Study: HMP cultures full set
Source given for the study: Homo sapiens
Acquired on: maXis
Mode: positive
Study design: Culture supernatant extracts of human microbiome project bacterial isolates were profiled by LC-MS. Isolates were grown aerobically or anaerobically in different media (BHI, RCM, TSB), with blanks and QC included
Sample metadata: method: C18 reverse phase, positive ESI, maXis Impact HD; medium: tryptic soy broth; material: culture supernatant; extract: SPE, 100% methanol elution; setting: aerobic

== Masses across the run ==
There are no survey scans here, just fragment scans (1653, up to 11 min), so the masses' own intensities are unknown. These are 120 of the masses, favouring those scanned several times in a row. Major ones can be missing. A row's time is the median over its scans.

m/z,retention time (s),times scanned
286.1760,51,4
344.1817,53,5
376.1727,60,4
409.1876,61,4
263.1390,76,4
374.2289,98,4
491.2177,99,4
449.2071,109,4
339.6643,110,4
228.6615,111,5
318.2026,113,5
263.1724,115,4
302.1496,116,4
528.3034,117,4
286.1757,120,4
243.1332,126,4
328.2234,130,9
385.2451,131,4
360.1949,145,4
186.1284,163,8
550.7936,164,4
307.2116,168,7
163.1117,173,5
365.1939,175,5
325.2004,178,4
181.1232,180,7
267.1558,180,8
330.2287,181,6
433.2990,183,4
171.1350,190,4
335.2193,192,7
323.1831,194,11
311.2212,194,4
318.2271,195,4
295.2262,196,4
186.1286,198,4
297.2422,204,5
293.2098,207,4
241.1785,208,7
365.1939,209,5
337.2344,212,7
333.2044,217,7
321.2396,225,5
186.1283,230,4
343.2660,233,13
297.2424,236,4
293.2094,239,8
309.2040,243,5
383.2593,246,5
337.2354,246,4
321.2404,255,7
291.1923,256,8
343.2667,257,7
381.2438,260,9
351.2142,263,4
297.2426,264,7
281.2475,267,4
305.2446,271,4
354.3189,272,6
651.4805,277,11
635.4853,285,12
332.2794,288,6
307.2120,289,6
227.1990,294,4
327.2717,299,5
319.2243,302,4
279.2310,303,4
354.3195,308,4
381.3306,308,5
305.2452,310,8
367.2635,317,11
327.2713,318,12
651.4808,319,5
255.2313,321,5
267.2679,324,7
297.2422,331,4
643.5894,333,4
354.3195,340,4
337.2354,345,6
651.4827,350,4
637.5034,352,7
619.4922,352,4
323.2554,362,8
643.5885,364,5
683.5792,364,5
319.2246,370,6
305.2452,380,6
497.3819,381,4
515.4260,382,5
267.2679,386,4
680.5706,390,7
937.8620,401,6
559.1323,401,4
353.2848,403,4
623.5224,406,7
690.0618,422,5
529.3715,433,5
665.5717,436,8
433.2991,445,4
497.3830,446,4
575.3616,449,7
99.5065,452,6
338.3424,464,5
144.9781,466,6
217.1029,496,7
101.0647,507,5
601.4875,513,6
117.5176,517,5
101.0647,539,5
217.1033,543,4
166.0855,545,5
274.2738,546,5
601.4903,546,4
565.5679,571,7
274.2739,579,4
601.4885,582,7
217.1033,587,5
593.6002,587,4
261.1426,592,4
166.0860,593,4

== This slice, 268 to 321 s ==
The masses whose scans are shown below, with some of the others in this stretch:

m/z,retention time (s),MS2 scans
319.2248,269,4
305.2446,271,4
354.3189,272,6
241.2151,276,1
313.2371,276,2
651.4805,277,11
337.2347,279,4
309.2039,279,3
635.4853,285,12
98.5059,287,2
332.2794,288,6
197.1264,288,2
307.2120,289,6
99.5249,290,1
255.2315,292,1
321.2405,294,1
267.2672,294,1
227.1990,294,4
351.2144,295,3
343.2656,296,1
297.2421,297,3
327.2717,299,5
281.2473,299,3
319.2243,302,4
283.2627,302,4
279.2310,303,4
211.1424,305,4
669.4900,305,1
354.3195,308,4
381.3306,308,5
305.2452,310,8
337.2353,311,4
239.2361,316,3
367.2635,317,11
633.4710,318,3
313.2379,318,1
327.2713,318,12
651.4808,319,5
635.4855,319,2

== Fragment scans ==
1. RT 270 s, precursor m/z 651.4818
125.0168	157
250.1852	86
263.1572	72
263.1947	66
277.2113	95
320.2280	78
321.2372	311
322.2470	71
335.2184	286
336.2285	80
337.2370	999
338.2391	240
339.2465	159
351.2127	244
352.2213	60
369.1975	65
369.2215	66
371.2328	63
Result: Ion formula probably C36H68NaO8+.
Peak formulas, by exact mass: 277.2113 C16H30NaO2+; 321.2372 C18H34NaO3+; 337.2370 C20H33O4+; 351.2127 C18H32NaO5+; 369.2215 C18H34NaO6+

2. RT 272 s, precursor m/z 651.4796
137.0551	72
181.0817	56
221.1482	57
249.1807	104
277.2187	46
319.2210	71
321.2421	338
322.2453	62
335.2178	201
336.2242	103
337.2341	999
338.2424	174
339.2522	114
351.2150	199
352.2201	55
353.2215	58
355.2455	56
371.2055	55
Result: Ion formula probably C36H68NaO8+.
Peak formulas, by exact mass: 181.0817 C8H14NaO3+; 249.1807 C14H26NaO2+; 319.2210 C18H32NaO3+; 321.2421 C20H33O3+; 335.2178 C18H32NaO4+

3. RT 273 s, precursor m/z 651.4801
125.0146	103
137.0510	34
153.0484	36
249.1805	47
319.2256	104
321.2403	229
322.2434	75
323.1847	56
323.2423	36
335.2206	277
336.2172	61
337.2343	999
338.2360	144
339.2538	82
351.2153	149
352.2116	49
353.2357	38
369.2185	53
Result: Ion formula probably C36H68NaO8+.
Peak formulas, by exact mass: 249.1805 C14H26NaO2+; 323.1847 C18H27O5+; 339.2538 C20H35O4+

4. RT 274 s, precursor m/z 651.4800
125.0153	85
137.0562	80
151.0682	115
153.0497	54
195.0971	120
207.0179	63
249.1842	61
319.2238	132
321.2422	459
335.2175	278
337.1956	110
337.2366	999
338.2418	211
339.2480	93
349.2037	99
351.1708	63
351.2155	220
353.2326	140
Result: Ion formula probably C36H68NaO8+.
Peak formulas, by exact mass: 137.0562 C6H10NaO2+; 195.0971 C9H16NaO3+; 249.1842 C16H25O2+; 321.2422 C20H33O3+; 335.2175 C18H32NaO4+; 337.2366 C20H33O4+; 353.2326 C20H33O5+

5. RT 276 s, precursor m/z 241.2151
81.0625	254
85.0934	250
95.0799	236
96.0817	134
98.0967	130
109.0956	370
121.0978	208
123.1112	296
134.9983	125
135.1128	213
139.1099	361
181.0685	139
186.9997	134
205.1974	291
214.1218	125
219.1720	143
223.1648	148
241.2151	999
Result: Formula: undetermined. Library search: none.

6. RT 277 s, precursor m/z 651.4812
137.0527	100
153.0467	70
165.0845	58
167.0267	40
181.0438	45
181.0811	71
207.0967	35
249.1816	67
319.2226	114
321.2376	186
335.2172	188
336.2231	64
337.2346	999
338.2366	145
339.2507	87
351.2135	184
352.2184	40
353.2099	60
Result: Ion formula probably C36H68NaO8+.
Peak formulas, by exact mass: 249.1816 C14H26NaO2+; 319.2226 C18H32NaO3+; 321.2376 C18H34NaO3+; 335.2172 C18H32NaO4+

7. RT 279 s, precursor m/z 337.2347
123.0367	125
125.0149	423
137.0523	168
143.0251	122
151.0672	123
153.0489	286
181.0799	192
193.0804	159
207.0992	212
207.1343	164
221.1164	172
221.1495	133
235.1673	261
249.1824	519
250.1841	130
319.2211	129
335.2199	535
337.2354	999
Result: Ion formula probably C20H33O4+. This spectrum alone may not be enough to confirm it.

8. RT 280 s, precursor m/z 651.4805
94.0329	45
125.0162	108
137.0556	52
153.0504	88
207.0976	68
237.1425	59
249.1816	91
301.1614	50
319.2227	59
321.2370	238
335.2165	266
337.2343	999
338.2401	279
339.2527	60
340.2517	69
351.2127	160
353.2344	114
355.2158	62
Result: Ion formula probably C36H68NaO8+.
Peak formulas, by exact mass: 137.0556 C6H10NaO2+; 207.0976 C10H16NaO3+; 249.1816 C14H26NaO2+; 319.2227 C18H32NaO3+; 321.2370 C18H34NaO3+; 335.2165 C18H32NaO4+; 339.2527 C20H35O4+; 351.2127 C18H32NaO5+

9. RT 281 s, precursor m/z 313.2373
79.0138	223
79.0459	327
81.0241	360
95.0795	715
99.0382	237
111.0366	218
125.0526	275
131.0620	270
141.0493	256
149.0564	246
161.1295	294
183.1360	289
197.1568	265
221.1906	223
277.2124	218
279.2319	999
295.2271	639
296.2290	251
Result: C18H33O4+; most likely C18H32O4 as [M+H]+. No structure assigned. Some main peaks are unassigned, so the spectrum may be mixed.

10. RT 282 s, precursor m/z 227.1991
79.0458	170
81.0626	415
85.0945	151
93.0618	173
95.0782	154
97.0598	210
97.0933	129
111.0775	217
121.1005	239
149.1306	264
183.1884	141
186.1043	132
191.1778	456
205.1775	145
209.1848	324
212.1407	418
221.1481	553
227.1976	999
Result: Mass differences fit 2 H2O to 191.1778. Formula: undetermined. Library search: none.

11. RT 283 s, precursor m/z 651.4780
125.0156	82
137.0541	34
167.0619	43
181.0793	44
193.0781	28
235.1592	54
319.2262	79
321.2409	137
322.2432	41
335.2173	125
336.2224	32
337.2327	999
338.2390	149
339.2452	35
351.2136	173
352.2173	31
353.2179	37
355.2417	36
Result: Ion formula probably C36H68NaO8+.
Peak formulas, by exact mass: 319.2262 C20H31O3+; 335.2173 C18H32NaO4+; 337.2327 C18H34NaO4+

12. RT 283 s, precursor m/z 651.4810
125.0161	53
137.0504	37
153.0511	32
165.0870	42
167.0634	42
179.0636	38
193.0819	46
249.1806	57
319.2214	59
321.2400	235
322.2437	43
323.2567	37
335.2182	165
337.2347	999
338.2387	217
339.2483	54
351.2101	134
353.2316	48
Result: Ion formula probably C36H68NaO8+.
Peak formulas, by exact mass: 165.0870 C8H14NaO2+; 193.0819 C9H14NaO3+; 249.1806 C14H26NaO2+; 319.2214 C18H32NaO3+; 339.2483 C18H36NaO4+

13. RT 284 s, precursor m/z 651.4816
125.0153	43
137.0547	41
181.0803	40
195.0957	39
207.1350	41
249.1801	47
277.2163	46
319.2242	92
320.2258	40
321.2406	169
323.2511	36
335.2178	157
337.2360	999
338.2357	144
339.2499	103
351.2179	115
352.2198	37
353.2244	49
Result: Ion formula probably C36H68NaO8+.
Peak formulas, by exact mass: 207.1350 C11H20NaO2+; 249.1801 C14H26NaO2+; 277.2163 C18H29O2+; 335.2178 C18H32NaO4+; 351.2179 C20H31O5+

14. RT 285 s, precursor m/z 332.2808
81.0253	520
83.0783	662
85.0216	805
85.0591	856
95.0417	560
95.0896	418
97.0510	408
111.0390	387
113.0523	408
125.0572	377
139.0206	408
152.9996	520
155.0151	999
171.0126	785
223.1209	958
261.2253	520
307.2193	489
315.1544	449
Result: Ion formula probably C18H38NO4+. This spectrum alone may not be enough to confirm it. Some main peaks are unassigned, so the spectrum may be mixed.

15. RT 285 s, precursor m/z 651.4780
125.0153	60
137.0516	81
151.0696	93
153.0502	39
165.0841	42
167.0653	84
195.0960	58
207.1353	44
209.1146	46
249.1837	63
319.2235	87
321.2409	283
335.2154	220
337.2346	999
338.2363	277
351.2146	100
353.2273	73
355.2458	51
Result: Ion formula probably C36H68NaO8+.
Peak formulas, by exact mass: 207.1353 C11H20NaO2+; 209.1146 C10H18NaO3+

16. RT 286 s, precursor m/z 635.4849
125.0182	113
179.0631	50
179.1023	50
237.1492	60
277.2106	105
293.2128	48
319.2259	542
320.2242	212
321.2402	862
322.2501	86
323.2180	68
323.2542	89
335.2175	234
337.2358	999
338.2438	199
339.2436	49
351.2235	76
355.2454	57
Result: Formula candidates: C33H67N2O9+ 0.12. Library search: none.

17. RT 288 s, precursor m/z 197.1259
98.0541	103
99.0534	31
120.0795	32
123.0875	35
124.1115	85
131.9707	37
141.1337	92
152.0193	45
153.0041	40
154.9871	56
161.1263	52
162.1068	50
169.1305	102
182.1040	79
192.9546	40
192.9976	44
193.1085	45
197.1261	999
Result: Mass differences fit CO to 169.1305. Low-mass fragments fit 124.1115 C8H14N+. Formula: undetermined. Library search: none.

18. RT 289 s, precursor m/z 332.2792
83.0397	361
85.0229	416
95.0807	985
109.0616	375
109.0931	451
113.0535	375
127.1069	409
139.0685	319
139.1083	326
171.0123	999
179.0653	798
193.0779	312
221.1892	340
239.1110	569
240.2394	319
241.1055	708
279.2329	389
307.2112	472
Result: Ion formula probably C18H38NO4+. Some main peaks are unassigned, so the spectrum may be mixed.

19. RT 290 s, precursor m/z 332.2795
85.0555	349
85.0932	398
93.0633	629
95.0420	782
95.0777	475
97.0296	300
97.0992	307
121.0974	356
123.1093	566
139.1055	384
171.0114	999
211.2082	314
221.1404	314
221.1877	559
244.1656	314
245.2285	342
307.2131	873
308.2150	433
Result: Ion formula probably C18H38NO4+. Some main peaks are unassigned, so the spectrum may be mixed.

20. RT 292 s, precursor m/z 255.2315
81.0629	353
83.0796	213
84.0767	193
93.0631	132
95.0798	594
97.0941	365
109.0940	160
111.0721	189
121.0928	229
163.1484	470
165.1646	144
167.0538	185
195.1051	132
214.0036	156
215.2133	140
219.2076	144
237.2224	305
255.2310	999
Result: Ion formula probably C16H31O2+. Some main peaks are unassigned, so the spectrum may be mixed.

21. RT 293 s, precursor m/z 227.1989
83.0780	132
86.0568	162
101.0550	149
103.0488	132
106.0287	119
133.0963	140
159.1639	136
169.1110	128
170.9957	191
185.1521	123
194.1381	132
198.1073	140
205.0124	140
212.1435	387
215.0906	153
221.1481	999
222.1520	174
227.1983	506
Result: Mass differences fit C3H6 to 185.1521. Formula: undetermined. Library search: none.

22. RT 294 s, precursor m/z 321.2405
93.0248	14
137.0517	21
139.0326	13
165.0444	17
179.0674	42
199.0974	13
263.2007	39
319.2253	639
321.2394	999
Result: Formula candidates: C20H33O3+ 0.18. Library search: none.

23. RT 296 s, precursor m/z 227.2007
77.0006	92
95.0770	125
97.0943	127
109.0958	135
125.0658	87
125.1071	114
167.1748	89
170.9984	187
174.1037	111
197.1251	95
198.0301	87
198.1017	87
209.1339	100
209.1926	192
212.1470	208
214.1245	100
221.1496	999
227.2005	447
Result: Ion formula probably C14H27O2+. Some main peaks are unassigned, so the spectrum may be mixed.

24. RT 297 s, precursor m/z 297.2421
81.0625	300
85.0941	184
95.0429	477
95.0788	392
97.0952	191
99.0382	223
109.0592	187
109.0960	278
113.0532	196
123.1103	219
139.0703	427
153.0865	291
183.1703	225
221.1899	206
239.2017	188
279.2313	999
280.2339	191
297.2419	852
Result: Ion formula probably C18H33O3+. Some main peaks are unassigned, so the spectrum may be mixed.

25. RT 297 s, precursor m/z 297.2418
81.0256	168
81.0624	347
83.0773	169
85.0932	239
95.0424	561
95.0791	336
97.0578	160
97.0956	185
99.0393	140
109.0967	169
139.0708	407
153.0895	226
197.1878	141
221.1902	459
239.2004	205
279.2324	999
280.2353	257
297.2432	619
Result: The ion is C18H33O3+. Some main peaks are unassigned, so the spectrum may be mixed.

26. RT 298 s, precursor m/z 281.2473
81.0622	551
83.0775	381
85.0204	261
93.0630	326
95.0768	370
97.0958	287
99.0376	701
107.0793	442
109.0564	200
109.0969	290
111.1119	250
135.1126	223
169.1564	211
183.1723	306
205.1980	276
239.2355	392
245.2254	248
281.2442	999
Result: Ion formula probably C18H33O2+. Some main peaks are unassigned, so the spectrum may be mixed.

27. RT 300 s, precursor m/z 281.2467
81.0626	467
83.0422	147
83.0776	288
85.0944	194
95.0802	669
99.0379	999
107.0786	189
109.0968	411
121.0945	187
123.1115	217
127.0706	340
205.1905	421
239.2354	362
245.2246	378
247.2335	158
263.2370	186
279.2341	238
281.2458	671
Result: Ion formula probably C18H33O2+. Some main peaks are unassigned, so the spectrum may be mixed.

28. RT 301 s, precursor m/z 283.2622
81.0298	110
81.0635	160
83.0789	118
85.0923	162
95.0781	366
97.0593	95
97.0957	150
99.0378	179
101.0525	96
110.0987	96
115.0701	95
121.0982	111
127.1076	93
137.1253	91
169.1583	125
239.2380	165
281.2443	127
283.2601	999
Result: Ion formula probably C18H35O2+. Some main peaks are unassigned, so the spectrum may be mixed.

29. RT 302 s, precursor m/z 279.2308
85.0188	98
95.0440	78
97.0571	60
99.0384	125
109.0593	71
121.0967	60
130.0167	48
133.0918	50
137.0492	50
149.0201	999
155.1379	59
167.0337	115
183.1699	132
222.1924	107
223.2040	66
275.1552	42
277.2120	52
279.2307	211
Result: Ion formula probably C18H31O2+. Another ion of the same compound would help confirm this. Some main peaks are unassigned, so the spectrum may be mixed.

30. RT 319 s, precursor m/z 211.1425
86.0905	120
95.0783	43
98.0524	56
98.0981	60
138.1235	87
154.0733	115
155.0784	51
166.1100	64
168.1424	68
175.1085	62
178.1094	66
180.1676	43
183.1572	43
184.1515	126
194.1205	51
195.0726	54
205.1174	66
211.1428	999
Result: Ion formula probably C11H19N2O2+. A better scan would help confirm this.

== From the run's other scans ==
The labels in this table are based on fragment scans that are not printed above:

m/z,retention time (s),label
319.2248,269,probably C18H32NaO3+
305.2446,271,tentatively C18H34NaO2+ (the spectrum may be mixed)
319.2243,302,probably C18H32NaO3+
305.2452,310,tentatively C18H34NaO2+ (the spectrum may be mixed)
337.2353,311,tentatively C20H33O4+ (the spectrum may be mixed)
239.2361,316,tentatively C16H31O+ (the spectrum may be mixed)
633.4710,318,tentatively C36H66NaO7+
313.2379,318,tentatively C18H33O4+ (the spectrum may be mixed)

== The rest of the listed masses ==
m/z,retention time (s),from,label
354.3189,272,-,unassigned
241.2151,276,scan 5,unassigned
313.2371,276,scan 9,probably C18H32O4 [M+H]+ (the spectrum may be mixed)
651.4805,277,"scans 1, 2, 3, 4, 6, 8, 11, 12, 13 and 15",tentatively C36H68NaO8+
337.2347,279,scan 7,tentatively C20H33O4+
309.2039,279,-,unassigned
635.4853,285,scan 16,unassigned
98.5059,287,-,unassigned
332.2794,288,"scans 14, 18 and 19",tentatively C18H38NO4+ (the spectrum may be mixed)
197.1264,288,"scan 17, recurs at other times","unassigned (perhaps background, or a peak's tail)"
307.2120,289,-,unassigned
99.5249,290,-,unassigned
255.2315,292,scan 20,tentatively C16H31O2+ (the spectrum may be mixed)
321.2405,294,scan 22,unassigned
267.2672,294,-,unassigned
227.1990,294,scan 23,tentatively C14H27O2+ (the spectrum may be mixed)
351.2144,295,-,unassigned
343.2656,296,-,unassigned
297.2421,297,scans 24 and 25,tentatively C18H33O3+ (the spectrum may be mixed)
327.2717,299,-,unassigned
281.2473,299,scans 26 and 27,tentatively C18H33O2+ (the spectrum may be mixed)
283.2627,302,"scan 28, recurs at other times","tentatively C18H35O2+ (the spectrum may be mixed) (perhaps background, or a peak's tail)"
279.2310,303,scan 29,tentatively C18H31O2+ (the spectrum may be mixed)
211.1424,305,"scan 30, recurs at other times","tentatively C11H19N2O2+ (perhaps background, or a peak's tail)"
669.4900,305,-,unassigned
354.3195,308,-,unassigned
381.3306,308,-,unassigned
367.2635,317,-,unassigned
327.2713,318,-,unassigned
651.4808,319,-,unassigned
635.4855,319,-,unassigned